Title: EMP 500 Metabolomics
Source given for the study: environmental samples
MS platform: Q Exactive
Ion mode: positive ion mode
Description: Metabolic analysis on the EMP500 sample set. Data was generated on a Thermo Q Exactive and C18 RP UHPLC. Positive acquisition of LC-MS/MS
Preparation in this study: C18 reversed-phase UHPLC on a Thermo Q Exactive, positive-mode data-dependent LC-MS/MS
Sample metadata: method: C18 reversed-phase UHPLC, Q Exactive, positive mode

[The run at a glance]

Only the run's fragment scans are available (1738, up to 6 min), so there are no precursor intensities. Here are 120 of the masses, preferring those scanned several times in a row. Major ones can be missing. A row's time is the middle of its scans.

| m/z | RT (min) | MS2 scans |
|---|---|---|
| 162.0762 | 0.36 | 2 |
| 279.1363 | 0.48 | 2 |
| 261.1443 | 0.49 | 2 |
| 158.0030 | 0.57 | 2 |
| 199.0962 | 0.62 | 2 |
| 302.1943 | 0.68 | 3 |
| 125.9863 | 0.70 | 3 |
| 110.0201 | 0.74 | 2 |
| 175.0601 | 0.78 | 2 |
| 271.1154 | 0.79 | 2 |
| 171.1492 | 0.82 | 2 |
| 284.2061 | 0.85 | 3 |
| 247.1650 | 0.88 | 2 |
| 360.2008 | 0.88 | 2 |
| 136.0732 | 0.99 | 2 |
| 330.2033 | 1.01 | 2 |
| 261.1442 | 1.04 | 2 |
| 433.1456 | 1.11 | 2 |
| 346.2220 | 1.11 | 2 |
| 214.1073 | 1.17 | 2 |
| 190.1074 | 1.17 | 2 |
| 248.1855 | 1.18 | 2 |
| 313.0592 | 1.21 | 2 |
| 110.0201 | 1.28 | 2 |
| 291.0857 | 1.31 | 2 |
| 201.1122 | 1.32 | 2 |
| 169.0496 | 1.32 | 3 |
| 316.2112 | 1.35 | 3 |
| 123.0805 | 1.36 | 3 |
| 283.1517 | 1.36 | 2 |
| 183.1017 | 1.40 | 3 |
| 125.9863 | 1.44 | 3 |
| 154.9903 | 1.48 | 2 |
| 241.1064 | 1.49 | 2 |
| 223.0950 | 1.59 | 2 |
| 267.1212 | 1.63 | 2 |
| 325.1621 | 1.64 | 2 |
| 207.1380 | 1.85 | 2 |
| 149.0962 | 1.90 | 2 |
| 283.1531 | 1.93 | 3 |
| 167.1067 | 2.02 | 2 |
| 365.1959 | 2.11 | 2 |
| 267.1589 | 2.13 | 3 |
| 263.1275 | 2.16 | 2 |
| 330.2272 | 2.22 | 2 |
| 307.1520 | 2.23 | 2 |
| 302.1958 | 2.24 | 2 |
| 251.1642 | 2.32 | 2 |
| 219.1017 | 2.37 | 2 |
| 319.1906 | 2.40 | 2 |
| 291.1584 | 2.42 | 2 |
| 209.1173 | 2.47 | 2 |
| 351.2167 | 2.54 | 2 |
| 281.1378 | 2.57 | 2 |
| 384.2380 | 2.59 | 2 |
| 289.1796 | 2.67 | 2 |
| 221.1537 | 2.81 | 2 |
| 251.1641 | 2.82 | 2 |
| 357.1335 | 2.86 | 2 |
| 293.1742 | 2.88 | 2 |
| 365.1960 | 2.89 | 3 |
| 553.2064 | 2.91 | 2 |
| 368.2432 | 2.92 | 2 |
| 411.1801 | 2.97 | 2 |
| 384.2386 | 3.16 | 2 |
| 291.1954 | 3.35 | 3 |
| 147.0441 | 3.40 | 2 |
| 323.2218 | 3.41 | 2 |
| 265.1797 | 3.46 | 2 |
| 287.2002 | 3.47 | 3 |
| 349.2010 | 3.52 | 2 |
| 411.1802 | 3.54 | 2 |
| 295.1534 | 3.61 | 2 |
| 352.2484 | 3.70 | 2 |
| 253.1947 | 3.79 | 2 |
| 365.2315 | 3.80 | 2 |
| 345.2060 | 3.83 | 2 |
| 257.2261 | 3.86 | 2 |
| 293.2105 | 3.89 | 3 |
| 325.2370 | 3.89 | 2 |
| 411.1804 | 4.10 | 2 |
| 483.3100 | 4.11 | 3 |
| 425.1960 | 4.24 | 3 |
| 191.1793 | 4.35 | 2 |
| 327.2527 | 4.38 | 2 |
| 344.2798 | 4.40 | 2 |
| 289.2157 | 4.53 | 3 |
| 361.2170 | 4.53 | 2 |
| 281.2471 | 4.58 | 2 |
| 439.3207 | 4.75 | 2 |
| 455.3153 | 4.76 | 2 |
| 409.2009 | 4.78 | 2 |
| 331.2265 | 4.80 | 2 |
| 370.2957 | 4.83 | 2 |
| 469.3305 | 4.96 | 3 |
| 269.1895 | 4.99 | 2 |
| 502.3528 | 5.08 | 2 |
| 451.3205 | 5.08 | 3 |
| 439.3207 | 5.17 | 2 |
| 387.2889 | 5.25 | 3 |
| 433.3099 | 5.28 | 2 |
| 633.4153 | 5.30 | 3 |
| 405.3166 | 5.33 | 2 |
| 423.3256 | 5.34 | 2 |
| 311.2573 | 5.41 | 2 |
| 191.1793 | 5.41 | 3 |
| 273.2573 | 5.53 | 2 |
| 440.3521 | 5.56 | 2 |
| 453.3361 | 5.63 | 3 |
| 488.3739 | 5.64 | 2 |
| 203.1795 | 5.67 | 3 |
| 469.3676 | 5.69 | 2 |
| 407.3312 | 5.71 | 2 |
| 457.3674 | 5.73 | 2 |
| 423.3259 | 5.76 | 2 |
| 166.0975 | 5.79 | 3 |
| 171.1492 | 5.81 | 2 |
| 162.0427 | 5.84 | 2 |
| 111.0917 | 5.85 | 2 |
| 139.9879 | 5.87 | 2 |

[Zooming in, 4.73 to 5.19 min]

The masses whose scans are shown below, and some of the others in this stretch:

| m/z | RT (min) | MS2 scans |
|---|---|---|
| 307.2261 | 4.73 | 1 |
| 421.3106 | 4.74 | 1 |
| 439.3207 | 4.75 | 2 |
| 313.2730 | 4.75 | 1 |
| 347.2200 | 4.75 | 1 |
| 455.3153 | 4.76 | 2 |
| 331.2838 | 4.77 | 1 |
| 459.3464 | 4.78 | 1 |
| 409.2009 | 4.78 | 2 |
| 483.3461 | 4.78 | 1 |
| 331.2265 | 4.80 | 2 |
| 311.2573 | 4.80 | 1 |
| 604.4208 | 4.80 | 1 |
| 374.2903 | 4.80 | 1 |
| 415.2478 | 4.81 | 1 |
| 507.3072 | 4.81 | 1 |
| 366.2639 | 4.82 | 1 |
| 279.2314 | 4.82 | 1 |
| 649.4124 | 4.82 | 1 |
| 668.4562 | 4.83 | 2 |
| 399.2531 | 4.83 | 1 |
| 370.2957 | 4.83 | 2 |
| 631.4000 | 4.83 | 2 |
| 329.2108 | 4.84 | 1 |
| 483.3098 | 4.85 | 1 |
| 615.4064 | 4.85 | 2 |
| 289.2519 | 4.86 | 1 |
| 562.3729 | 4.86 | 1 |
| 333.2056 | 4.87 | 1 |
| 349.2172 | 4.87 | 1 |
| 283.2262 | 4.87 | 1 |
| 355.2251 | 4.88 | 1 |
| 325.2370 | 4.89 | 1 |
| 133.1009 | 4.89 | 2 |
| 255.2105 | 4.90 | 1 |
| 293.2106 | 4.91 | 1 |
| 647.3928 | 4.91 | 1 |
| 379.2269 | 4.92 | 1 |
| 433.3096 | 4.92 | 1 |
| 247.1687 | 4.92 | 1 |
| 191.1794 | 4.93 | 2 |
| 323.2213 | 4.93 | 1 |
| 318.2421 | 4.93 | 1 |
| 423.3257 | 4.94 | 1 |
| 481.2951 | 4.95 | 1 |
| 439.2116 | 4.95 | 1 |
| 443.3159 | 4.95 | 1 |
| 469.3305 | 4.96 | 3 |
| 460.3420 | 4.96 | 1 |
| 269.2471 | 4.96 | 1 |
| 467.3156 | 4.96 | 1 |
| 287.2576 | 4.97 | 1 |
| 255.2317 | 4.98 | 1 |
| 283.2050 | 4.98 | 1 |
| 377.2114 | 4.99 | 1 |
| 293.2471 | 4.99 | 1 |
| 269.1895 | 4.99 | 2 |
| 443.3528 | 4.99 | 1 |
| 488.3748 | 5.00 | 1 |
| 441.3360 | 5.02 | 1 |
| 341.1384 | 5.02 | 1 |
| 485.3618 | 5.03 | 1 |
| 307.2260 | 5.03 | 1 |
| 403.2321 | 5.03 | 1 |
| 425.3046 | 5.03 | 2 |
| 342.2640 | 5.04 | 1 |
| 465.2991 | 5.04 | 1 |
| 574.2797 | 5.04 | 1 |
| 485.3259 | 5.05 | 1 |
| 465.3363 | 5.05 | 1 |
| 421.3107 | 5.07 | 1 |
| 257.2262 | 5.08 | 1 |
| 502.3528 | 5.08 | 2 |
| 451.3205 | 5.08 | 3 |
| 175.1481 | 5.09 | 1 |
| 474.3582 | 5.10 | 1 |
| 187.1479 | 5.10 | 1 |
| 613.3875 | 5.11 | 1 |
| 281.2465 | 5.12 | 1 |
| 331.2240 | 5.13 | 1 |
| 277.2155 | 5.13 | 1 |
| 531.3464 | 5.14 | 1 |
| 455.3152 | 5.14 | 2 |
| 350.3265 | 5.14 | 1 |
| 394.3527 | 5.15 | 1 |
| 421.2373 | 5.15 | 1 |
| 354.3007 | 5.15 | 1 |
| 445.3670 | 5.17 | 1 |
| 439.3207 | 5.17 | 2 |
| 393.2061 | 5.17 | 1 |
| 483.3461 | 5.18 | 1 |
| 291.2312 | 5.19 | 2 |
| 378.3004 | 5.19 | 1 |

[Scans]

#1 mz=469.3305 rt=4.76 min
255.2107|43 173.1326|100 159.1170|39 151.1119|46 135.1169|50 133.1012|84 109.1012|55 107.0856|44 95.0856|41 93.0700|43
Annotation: C30H45O4+; most likely C30H44O4 as [M+H]+. No structure assigned.
Peaks: 255.2107 = C19H27+; 151.1119 = C10H15O+; 109.1012 = C8H13+; 107.0856 = C8H11+; 95.0856 = C7H11+; 93.0700 = C7H9+

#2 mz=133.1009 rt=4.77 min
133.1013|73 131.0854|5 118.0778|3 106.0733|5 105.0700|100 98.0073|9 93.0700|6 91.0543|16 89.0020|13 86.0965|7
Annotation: Ion formula C10H13+; adduct and structure open.
Peaks: 105.0700 = C8H9+ (C2H4 lost); 93.0700 = C7H9+ (C3H4 lost); 91.0543 = C7H7+ (C3H6 lost)

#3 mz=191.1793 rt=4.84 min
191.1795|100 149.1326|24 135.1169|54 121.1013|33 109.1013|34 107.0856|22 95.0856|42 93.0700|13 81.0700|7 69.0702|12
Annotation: Ion formula C14H23+; adduct and structure open.
Peaks: 191.1795 = C14H23+ precursor; 149.1326 = C11H17+ (C3H6 lost); 109.1013 = C8H13+ (C6H10 lost); 107.0856 = C8H11+ (C6H12 lost); 95.0856 = C7H11+ (C7H12 lost); 93.0700 = C7H9+ (C7H14 lost); 81.0700 = C6H9+ (C8H14 lost); 69.0702 = C5H9+ (C9H14 lost)

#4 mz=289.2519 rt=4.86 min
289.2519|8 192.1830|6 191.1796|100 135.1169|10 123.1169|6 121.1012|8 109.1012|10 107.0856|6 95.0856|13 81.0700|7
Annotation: Ion formula C20H33O+; adduct and structure open.
Peaks: 289.2519 = C20H33O+ precursor; 191.1796 = C14H23+ (C6H10O lost); 109.1012 = C8H13+ (C12H20O lost); 107.0856 = C8H11+ (C12H22O lost); 95.0856 = C7H11+ (C13H22O lost); 81.0700 = C6H9+

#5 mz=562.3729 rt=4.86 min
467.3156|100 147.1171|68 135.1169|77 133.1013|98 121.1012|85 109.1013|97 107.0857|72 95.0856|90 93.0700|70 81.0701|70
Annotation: Tentative composition C32H52NO7+.
Peaks: 467.3156 = C30H43O4+; 109.1013 = C8H13+; 107.0857 = C8H11+; 95.0856 = C7H11+; 93.0700 = C7H9+; 81.0701 = C6H9+

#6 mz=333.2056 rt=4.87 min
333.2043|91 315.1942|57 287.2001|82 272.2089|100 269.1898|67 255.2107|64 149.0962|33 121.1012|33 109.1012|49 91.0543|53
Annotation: Ion formula C20H29O4+; adduct and structure open.
Peaks: 333.2043 = C20H29O4+ precursor; 315.1942 = C20H27O3+ (H2O lost); 287.2001 = C19H27O2+ (CH2O2 lost); 269.1898 = C19H25O+ (CH2O2 + H2O lost); 255.2107 = C19H27+ (CH2O4 lost); 149.0962 = C10H13O+ (C10H16O3 lost); 109.1012 = C8H13+; 91.0543 = C7H7+

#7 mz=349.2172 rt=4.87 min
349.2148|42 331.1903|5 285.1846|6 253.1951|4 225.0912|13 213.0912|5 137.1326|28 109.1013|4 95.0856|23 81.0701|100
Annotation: By mass alone: 137.1326 C10H17+, 95.0856 C7H11+, 81.0701 C6H9+. Ranked ion formulas (unconfirmed): C24H29O2+, score 0.45. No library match.

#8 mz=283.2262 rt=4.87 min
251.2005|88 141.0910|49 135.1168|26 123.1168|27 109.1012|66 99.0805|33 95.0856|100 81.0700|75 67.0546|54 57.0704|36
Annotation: Ion formula C17H31O3+; adduct and structure open.
Peaks: 251.2005 = C16H27O2+ (CH4O lost); 141.0910 = C8H13O2+ (C9H18O lost); 109.1012 = C8H13+ (C9H18O3 lost); 99.0805 = C6H11O+ (C11H20O2 lost); 95.0856 = C7H11+ (C10H20O3 lost); 81.0700 = C6H9+; 67.0546 = C5H7+; 57.0704 = C4H9+

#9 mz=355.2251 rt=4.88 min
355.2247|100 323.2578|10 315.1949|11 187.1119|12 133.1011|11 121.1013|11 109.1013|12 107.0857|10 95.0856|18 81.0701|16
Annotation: By mass alone: 109.1013 C8H13+, 107.0857 C8H11+, 95.0856 C7H11+, 81.0701 C6H9+. Ranked ion formulas (unconfirmed): C23H31O3+, score 0.29. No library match. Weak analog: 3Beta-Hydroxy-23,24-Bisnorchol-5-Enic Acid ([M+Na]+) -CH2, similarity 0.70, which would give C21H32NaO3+.

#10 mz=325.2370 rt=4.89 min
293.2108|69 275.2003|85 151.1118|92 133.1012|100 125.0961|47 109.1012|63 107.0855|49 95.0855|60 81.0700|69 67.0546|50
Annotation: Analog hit: FA 18:2;O3 | [M+H-H2O]+ | delta +14.0157 | +CH2. That gives C19H33O4+. The scaffold is a hypothesis.
Peaks: 293.2108 = C18H29O3+ (CH4O lost); 275.2003 = C18H27O2+; 151.1118 = C10H15O+ (C9H18O3 lost); 125.0961 = C8H13O+; 109.1012 = C8H13+; 107.0855 = C8H11+; 95.0855 = C7H11+; 81.0700 = C6H9+; 67.0546 = C5H7+

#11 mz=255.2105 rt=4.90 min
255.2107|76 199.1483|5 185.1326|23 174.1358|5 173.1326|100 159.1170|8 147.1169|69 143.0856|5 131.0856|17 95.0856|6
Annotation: Ion formula C19H27+; adduct and structure open.
Structure candidates for C19H28O [M+H-H2O]+, most likely first: 18-Norabieta-8,11,13-trien-4-ol, CC(C)c1ccc2c(c1)CCC1C(C)(O)CCCC21C (0.10); other (0.90)
Peaks: 255.2107 = C19H27+ precursor; 199.1483 = C15H19+ (C4H8 lost); 185.1326 = C14H17+ (C5H10 lost); 143.0856 = C11H11+ (C8H16 lost); 95.0856 = C7H11+ (C12H16 lost)

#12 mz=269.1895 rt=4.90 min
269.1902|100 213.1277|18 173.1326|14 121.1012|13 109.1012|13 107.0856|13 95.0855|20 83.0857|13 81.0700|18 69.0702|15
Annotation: Ion formula C19H25O+; adduct and structure open.
Peaks: 269.1902 = C19H25O+ precursor; 213.1277 = C15H17O+ (C4H8 lost); 109.1012 = C8H13+ (C11H12O lost); 107.0856 = C8H11+ (C11H14O lost); 95.0855 = C7H11+ (C12H14O lost); 83.0857 = C6H11+ (C13H14O lost); 81.0700 = C6H9+ (C13H16O lost); 69.0702 = C5H9+

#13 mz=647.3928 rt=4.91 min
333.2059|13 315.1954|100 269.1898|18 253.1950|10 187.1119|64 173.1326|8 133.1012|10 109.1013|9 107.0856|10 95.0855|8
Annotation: Tentative composition C40H55O7+. Another ion of the same compound would help confirm this.
Peaks: 333.2059 = C20H29O4+; 315.1954 = C20H27O3+; 269.1898 = C19H25O+; 253.1950 = C19H25+; 187.1119 = C13H15O+; 109.1013 = C8H13+; 107.0856 = C8H11+; 95.0855 = C7H11+

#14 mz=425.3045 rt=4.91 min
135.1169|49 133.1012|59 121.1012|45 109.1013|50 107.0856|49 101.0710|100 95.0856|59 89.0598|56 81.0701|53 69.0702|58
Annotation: Ion formula C28H41O3+; adduct and structure open. A better scan would help confirm this.
Peaks: 109.1013 = C8H13+; 107.0856 = C8H11+; 95.0856 = C7H11+; 81.0701 = C6H9+; 69.0702 = C5H9+

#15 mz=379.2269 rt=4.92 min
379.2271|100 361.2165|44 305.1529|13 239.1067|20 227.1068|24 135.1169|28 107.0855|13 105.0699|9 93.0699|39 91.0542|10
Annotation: Tentative composition C25H31O3+.
Structure candidates for C25H30O3 [M+H]+, most likely first: CC(C=CC1=C(C)CCCC1(C)C)=CC=CC(C)=CC1=C(O)C(=O)C=CC1=O (0.06); CC(C=CC1=C(C)CCCC1(C)C)=CC=CC(C)=CC1=CC(=O)C=C(O)C1=O (0.05); other (0.89)
Peaks: 379.2271 = C25H31O3+ precursor; 361.2165 = C25H29O2+ (H2O lost); 305.1529 = C21H21O2+ (C4H10O lost); 239.1067 = C16H15O2+ (C9H16O lost); 227.1068 = C15H15O2+ (C10H16O lost); 107.0855 = C8H11+; 105.0699 = C8H9+; 93.0699 = C7H9+; 91.0542 = C7H7+

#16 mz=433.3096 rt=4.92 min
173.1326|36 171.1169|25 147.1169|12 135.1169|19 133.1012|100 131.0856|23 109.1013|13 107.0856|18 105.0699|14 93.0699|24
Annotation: Elutes with scan 1, and together they fit one molecule, C30H44O4, as [M+H]+ there and [M+H-2H2O]+ here. The ion is then C30H41O2+.
Peaks: 171.1169 = C13H15+; 109.1013 = C8H13+; 107.0856 = C8H11+; 105.0699 = C8H9+; 93.0699 = C7H9+

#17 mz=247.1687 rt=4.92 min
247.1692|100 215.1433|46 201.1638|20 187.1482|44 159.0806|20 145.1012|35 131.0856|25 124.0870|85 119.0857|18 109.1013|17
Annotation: Ion formula C16H23O2+; adduct and structure open.
Peaks: 247.1692 = C16H23O2+ precursor; 215.1433 = C15H19O+ (CH4O lost); 201.1638 = C15H21+ (CH2O2 lost); 187.1482 = C14H19+ (C2H4O2 lost); 159.0806 = C11H11O+ (C5H12O lost); 119.0857 = C9H11+ (C7H12O2 lost); 109.1013 = C8H13+ (C8H10O2 lost)

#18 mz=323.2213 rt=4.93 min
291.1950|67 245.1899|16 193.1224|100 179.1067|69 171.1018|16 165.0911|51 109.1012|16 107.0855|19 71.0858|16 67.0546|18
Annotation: C19H31O4+; most likely C19H30O4 as [M+H]+. No structure assigned.
Peaks: 291.1950 = C18H27O3+ (CH4O lost); 245.1899 = C17H25O+ (C2H6O3 lost); 193.1224 = C12H17O2+ (C7H14O2 lost); 179.1067 = C11H15O2+ (C8H16O2 lost); 171.1018 = C9H15O3+ (C10H16O lost); 165.0911 = C10H13O2+ (C9H18O2 lost); 109.1012 = C8H13+; 107.0855 = C8H11+; 71.0858 = C5H11+; 67.0546 = C5H7+

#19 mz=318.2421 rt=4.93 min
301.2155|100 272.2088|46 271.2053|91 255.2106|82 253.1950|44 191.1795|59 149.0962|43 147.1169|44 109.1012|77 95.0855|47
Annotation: C20H32NO2+; most likely C20H28O2 as [M+NH4]+. No structure assigned.
Peaks: 301.2155 = C20H29O2+ (NH3 lost); 271.2053 = C19H27O+ (CH5NO lost); 255.2106 = C19H27+ (CH5NO2 lost); 253.1950 = C19H25+; 191.1795 = C14H23+ (C6H9NO2 lost); 149.0962 = C10H13O+ (C10H19NO lost); 109.1012 = C8H13+; 95.0855 = C7H11+

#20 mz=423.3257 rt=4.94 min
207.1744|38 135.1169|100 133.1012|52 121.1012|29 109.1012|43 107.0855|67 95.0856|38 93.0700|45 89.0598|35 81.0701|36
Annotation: Ion formula C29H43O2+; adduct and structure open.
Peaks: 207.1744 = C14H23O+; 109.1012 = C8H13+; 107.0855 = C8H11+; 95.0856 = C7H11+; 93.0700 = C7H9+; 81.0701 = C6H9+

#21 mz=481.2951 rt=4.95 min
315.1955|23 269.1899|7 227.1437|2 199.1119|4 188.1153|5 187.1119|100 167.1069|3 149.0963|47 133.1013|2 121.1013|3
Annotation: Tentative composition C30H41O5+. Another ion of the same compound would help confirm this.
Peaks: 315.1955 = C20H27O3+ (C10H14O2 lost); 269.1899 = C19H25O+; 187.1119 = C13H15O+; 149.0963 = C10H13O+

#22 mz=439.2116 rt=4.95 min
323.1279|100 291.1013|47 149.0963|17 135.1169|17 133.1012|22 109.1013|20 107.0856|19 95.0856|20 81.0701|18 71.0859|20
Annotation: C26H31O6+; most likely C26H30O6 as [M+H]+. No structure assigned.
Peaks: 323.1279 = C20H19O4+ (C6H12O2 lost); 291.1013 = C19H15O3+ (C7H16O3 lost); 149.0963 = C10H13O+; 109.1013 = C8H13+; 107.0856 = C8H11+; 95.0856 = C7H11+; 81.0701 = C6H9+; 71.0859 = C5H11+

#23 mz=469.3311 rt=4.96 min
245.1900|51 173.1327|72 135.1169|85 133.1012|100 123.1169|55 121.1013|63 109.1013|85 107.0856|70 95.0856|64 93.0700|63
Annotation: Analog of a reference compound (CC(C(O)C=CC(C)(C)O)C1CCC2(C)C3C(=O)C=C4C(CCC(O)C4(C)C)C3(C)CCC12C); mass difference -4.0313, -H4. That gives C30H44O4 ([M+H]+). Treat the relationship as a lead only.
Peaks: 109.1013 = C8H13+; 107.0856 = C8H11+; 95.0856 = C7H11+; 93.0700 = C7H9+

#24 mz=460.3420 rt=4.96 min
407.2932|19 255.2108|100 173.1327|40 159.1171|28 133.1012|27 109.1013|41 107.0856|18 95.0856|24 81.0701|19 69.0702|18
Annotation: Ion formula C28H46NO4+; adduct and structure open.
Peaks: 407.2932 = C28H39O2+ (2 H2O + NH3 lost); 255.2108 = C19H27+; 109.1013 = C8H13+; 107.0856 = C8H11+; 95.0856 = C7H11+; 81.0701 = C6H9+; 69.0702 = C5H9+

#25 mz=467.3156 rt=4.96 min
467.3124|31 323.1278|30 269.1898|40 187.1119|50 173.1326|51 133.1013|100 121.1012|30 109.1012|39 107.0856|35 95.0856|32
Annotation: Ion formula C30H43O4+; adduct and structure open.
Peaks: 467.3124 = C30H43O4+ precursor; 269.1898 = C19H25O+ (C11H18O3 lost); 187.1119 = C13H15O+; 109.1012 = C8H13+; 107.0856 = C8H11+; 95.0856 = C7H11+

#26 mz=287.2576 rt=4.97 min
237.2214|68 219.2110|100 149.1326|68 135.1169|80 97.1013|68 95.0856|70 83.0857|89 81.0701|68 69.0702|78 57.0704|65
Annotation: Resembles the [M+H]+ spectrum of 16-hydroxypalmitic acid (O=C(O)CCCCCCCCCCCCCCCO, m/z 273.2424); the precursor differs by +CH2. So [M+H]+ of C17H34O3. Reads as one more CH2 (methylated form or homolog).
Peaks: 237.2214 = C16H29O+; 219.2110 = C16H27+; 149.1326 = C11H17+; 97.1013 = C7H13+ (C10H22O3 lost); 95.0856 = C7H11+; 83.0857 = C6H11+; 81.0701 = C6H9+; 69.0702 = C5H9+; 57.0704 = C4H9+

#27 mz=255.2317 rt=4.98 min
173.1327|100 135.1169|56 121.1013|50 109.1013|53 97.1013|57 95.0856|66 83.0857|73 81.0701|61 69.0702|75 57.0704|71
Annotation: Ion formula C16H31O2+; adduct and structure open. Likely class: Fatty Acyls.
Peaks: 109.1013 = C8H13+ (C8H18O2 lost); 97.1013 = C7H13+ (C9H18O2 lost); 95.0856 = C7H11+ (C9H20O2 lost); 83.0857 = C6H11+ (C10H20O2 lost); 81.0701 = C6H9+ (C10H22O2 lost); 69.0702 = C5H9+ (C11H22O2 lost); 57.0704 = C4H9+ (C12H22O2 lost)

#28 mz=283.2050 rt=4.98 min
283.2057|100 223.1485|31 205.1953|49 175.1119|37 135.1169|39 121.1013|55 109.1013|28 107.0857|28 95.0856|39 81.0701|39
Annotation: Comes out with scan 19, and the two masses fit one molecule, C20H28O2, as [M+NH4]+ there and [M+H-H2O]+ here. So this ion is probably C20H27O+.
Peaks: 283.2057 = C20H27O+ precursor; 223.1485 = C17H19+ (C3H8O lost); 175.1119 = C12H15O+ (C8H12 lost); 109.1013 = C8H13+ (C12H14O lost); 107.0857 = C8H11+ (C12H16O lost); 95.0856 = C7H11+ (C13H16O lost); 81.0701 = C6H9+

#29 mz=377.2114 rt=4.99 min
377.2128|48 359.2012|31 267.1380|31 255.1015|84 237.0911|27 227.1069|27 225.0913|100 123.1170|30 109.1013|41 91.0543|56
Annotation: Tentative composition C25H29O3+.
Peaks: 377.2128 = C25H29O3+ precursor; 359.2012 = C25H27O2+ (H2O lost); 267.1380 = C18H19O2+ (C7H10O lost); 255.1015 = C16H15O3+ (C9H14 lost); 237.0911 = C16H13O2+ (C9H16O lost); 227.1069 = C15H15O2+ (C10H14O lost); 225.0913 = C15H13O2+ (C10H16O lost); 109.1013 = C8H13+; 91.0543 = C7H7+

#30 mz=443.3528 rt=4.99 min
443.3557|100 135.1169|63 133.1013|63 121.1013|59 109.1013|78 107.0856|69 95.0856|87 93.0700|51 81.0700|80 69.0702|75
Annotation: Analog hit: Panaxatriol | CC1(C)CCCC(C)(C2CCC3(C)C2C(O)CC2C4(C)CCC(O)C(C)(C)C4C(O)CC23C)O1 | [M+H-H2O]+ | delta -16.0313 | -CH4. That gives C29H47O3+. The formula is firmer than the structure.
Peaks: 443.3557 = C29H47O3+ precursor; 109.1013 = C8H13+; 107.0856 = C8H11+; 95.0856 = C7H11+; 93.0700 = C7H9+; 81.0700 = C6H9+; 69.0702 = C5H9+

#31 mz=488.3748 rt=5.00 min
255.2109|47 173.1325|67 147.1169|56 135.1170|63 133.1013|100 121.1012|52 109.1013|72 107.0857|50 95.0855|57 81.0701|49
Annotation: C30H50NO4+; most likely C30H46O4 as [M+NH4]+. No structure assigned.
Peaks: 255.2109 = C19H27+; 109.1013 = C8H13+; 107.0857 = C8H11+; 95.0855 = C7H11+; 81.0701 = C6H9+

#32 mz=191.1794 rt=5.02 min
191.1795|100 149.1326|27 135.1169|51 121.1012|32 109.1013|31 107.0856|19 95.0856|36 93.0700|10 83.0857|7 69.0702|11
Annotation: Ion formula C14H23+; adduct and structure open.
Peaks: 191.1795 = C14H23+ precursor; 149.1326 = C11H17+ (C3H6 lost); 109.1013 = C8H13+ (C6H10 lost); 107.0856 = C8H11+ (C6H12 lost); 95.0856 = C7H11+ (C7H12 lost); 93.0700 = C7H9+ (C7H14 lost); 83.0857 = C6H11+ (C8H12 lost); 69.0702 = C5H9+ (C9H14 lost)

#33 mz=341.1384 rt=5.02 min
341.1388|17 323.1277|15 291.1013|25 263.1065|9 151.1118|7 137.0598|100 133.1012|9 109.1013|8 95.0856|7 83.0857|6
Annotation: Ion formula C20H21O5+; adduct and structure open.
Peaks: 341.1388 = C20H21O5+ precursor; 323.1277 = C20H19O4+ (H2O lost); 291.1013 = C19H15O3+; 263.1065 = C18H15O2+ (C2H6O3 lost); 151.1118 = C10H15O+ (C10H6O4 lost); 137.0598 = C8H9O2+; 109.1013 = C8H13+; 95.0856 = C7H11+; 83.0857 = C6H11+

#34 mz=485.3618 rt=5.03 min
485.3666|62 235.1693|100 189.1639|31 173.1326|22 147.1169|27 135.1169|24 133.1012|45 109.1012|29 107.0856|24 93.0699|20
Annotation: Ranked ion formulas (unconfirmed): C31H49O4+, score 0.89. If right, neutral C31H48O4, [M+H]+. If C31H49O4+: fragments: 235.1693 C15H23O2+, 189.1639 C14H21+, 109.1012 C8H13+, 107.0856 C8H11+, 93.0699 C7H9+. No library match. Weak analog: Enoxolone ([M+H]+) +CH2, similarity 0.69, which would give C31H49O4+.

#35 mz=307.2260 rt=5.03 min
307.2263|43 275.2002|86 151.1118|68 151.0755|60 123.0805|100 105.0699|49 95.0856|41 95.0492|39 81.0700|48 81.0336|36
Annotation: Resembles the [M+H-H2O]+ spectrum of FA 18:3;O2 (m/z 293.2111); the precursor differs by +CH2. That gives C19H31O3+. Probably one more CH2 (methylated form or homolog); the site is not known. The formula is firmer than the structure.
Peaks: 307.2263 = C19H31O3+ precursor; 275.2002 = C18H27O2+ (CH4O lost); 151.1118 = C10H15O+ (C9H16O2 lost); 123.0805 = C8H11O+ (C11H20O2 lost); 105.0699 = C8H9+; 95.0856 = C7H11+; 95.0492 = C6H7O+; 81.0700 = C6H9+; 81.0336 = C5H5O+

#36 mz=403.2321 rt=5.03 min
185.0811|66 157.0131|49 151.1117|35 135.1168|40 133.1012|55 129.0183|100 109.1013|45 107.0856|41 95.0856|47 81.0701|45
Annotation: Tentative composition C20H35O8+.
Peaks: 185.0811 = C9H13O4+; 157.0131 = C6H5O5+; 151.1117 = C10H15O+; 129.0183 = C5H5O4+; 109.1013 = C8H13+; 107.0856 = C8H11+; 95.0856 = C7H11+; 81.0701 = C6H9+

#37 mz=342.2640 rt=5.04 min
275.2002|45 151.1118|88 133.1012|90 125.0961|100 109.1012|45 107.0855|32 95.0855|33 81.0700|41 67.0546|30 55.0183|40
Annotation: Ion formula C19H36NO4+; adduct and structure open.
Peaks: 275.2002 = C18H27O2+; 151.1118 = C10H15O+ (C9H21NO3 lost); 125.0961 = C8H13O+; 109.1012 = C8H13+; 107.0855 = C8H11+; 95.0855 = C7H11+; 81.0700 = C6H9+; 67.0546 = C5H7+; 55.0183 = C3H3O+

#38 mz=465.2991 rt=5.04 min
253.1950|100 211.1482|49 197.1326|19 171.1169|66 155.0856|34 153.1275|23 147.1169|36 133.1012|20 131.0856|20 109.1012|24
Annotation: C28H42NaO4+; most likely C28H42O4 as [M+Na]+. No structure assigned. Another ion of the same compound would help confirm this.
Peaks: 253.1950 = C19H25+; 211.1482 = C16H19+; 197.1326 = C15H17+; 171.1169 = C13H15+; 155.0856 = C12H11+; 153.1275 = C10H17O+; 109.1012 = C8H13+

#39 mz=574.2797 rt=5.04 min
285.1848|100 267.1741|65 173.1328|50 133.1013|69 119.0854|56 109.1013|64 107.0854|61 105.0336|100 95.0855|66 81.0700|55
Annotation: By mass alone: 119.0854 C9H11+, 109.1013 C8H13+, 107.0854 C8H11+, 95.0855 C7H11+, 81.0700 C6H9+. Ranked ion formulas (unconfirmed): C34H40NO7+, score 0.50. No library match.

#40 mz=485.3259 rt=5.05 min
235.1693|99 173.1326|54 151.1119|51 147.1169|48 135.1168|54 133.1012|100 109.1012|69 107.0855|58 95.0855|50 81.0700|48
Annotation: Ion formula C30H45O5+; adduct and structure open.
Peaks: 235.1693 = C15H23O2+; 151.1119 = C10H15O+; 109.1012 = C8H13+; 107.0855 = C8H11+; 95.0855 = C7H11+; 81.0700 = C6H9+

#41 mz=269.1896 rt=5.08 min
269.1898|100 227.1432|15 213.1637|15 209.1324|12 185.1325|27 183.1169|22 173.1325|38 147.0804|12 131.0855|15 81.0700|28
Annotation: Ion formula C19H25O+; adduct and structure open.
Peaks: 269.1898 = C19H25O+ precursor; 227.1432 = C16H19O+ (C3H6 lost); 213.1637 = C16H21+ (C3H4O lost); 209.1324 = C16H17+ (C3H8O lost); 185.1325 = C14H17+ (C5H8O lost); 183.1169 = C14H15+ (C5H10O lost); 147.0804 = C10H11O+ (C9H14 lost); 81.0700 = C6H9+ (C13H16O lost)

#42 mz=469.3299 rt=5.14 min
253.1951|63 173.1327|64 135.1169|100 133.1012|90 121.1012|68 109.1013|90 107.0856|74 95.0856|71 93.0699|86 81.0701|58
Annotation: C30H45O4+; most likely C30H44O4 as [M+H]+. No structure assigned.
Peaks: 253.1951 = C19H25+; 109.1013 = C8H13+; 107.0856 = C8H11+; 95.0856 = C7H11+; 93.0699 = C7H9+; 81.0701 = C6H9+

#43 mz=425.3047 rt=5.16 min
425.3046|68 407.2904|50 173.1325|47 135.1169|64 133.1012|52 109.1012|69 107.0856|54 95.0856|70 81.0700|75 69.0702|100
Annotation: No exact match. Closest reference: Ergosterol peroxide, CC(C)C(C)C=CC(C)C1CCC2C1(C)CCC1C23C=CC2(CC(O)CCC12C)OO3 ([M+H]+ 429.3363), shifted by -4.0313 (-H4). So [M+H]+ of C28H40O3. Treat the relationship as a lead only.
Peaks: 425.3046 = C28H41O3+ precursor; 109.1012 = C8H13+; 107.0856 = C8H11+; 95.0856 = C7H11+; 81.0700 = C6H9+; 69.0702 = C5H9+

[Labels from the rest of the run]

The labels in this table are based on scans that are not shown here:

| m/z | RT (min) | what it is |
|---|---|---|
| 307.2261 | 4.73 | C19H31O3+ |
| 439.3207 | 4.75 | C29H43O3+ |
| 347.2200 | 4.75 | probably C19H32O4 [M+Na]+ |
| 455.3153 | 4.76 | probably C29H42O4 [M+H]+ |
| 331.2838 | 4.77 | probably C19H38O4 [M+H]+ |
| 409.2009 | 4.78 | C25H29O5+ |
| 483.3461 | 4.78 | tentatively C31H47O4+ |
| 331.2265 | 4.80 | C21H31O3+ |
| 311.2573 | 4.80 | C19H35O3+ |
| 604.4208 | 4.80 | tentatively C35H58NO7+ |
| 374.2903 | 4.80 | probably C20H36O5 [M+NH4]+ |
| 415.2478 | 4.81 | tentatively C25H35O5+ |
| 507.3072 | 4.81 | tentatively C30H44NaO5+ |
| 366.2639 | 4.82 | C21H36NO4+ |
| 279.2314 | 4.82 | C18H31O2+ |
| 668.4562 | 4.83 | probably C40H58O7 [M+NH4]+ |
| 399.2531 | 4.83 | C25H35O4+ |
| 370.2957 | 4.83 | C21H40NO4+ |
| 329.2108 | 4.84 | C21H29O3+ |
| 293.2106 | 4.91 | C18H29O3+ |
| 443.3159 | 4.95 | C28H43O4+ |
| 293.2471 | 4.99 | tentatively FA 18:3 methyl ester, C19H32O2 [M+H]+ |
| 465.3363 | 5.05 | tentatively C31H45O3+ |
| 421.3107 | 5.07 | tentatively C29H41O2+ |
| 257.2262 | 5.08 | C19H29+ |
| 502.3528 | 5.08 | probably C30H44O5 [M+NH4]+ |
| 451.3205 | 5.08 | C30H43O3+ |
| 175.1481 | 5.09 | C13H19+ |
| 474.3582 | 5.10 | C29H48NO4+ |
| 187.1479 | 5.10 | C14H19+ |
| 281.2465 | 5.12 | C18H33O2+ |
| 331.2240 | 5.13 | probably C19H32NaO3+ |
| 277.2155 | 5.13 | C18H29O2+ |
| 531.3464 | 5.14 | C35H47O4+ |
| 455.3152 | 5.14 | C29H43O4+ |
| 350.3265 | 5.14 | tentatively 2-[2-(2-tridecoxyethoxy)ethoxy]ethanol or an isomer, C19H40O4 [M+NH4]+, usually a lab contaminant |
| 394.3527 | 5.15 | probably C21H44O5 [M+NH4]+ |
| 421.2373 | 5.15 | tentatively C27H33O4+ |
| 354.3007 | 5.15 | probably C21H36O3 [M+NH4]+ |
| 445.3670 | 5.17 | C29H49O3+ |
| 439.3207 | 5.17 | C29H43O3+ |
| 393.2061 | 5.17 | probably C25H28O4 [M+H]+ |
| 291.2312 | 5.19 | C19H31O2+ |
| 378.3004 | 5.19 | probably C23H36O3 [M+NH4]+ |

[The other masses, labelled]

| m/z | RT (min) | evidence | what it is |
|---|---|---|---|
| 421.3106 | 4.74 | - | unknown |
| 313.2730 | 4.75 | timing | probably [M+H-H2O]+ of the molecule that gives 331.2838 (C19H38O4) |
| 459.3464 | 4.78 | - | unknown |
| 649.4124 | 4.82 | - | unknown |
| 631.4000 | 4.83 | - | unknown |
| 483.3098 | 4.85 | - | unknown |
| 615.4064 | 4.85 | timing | probably [M+H-2H2O]+ of the molecule that gives 668.4562 (C40H58O7) |
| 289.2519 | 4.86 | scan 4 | C20H33O+ |
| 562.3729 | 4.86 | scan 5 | tentatively C32H52NO7+ |
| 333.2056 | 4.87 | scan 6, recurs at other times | C20H29O4+ (perhaps background, or a peak's tail) |
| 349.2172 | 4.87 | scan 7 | unknown |
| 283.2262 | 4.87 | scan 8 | C17H31O3+ |
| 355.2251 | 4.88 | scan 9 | unknown |
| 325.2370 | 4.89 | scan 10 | C19H33O4+ |
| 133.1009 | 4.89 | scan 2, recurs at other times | C10H13+ (perhaps background, or a peak's tail) |
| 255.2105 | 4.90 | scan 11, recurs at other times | C19H27+ (perhaps background, or a peak's tail) |
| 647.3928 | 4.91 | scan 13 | tentatively C40H55O7+ |
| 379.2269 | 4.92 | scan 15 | tentatively C25H31O3+ |
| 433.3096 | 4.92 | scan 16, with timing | probably [M+H-2H2O]+ of the molecule that gives 469.3305 (C30H44O4) |
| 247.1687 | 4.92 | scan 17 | C16H23O2+ |
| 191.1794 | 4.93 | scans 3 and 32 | C14H23+ |
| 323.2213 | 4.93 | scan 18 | probably C19H30O4 [M+H]+ |
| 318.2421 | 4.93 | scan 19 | probably C20H28O2 [M+NH4]+ |
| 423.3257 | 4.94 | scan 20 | C29H43O2+ |
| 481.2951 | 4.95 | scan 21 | tentatively C30H41O5+ |
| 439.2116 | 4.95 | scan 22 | probably C26H30O6 [M+H]+ |
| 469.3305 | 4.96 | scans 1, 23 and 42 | probably C30H44O4 [M+H]+ |
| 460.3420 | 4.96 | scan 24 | C28H46NO4+ |
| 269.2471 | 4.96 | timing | probably [M+H-H2O]+ of the molecule that gives 287.2576 (C17H34O3) |
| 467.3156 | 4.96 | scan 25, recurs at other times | C30H43O4+ (perhaps background, or a peak's tail) |
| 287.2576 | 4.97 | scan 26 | probably C17H34O3 [M+H]+ |
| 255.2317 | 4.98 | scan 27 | C16H31O2+ |
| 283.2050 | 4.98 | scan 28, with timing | probably [M+H-H2O]+ of the molecule that gives 318.2421 (C20H28O2) |
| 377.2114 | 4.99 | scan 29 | tentatively C25H29O3+ |
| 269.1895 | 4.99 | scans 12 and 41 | C19H25O+ |
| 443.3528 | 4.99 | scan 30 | C29H47O3+ |
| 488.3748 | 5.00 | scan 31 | probably C30H46O4 [M+NH4]+ |
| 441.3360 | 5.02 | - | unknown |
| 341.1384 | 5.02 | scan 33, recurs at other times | C20H21O5+ (perhaps background, or a peak's tail) |
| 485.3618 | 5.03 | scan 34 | unknown |
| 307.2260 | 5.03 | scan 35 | C19H31O3+ |
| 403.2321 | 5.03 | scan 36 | tentatively C20H35O8+ |
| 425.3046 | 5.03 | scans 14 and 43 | probably C28H40O3 [M+H]+ |
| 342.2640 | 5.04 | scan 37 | C19H36NO4+ |
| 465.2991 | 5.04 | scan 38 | probably C28H42O4 [M+Na]+ |
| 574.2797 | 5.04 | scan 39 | unknown |
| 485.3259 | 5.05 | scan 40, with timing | probably [M+H]+ of the molecule that gives 502.3528 (C30H44O5) |
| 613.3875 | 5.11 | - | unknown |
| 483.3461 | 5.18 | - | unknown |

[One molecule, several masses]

- At 4.77 min, 2 masses probably come from one molecule, C19H38O4: 331.2838 [M+H]+ and 313.2730 [M+H-H2O]+.
- At 4.83 min, 2 masses probably come from one molecule, C40H58O7: 668.4562 [M+NH4]+ and 615.4064 [M+H-2H2O]+.
- At 4.93 min, 2 masses probably come from one molecule, C20H28O2: 318.2421 [M+NH4]+ and 283.2050 [M+H-H2O]+.
- At 4.96 min, 2 masses probably come from one molecule, C30H44O4: 469.3305 [M+H]+ and 433.3096 [M+H-2H2O]+.
- At 4.97 min, 2 masses probably come from one molecule, C17H34O3: 287.2576 [M+H]+ and 269.2471 [M+H-H2O]+.
- At 5.08 min, 2 masses probably come from one molecule, C30H44O5: 502.3528 [M+NH4]+ and 485.3259 [M+H]+.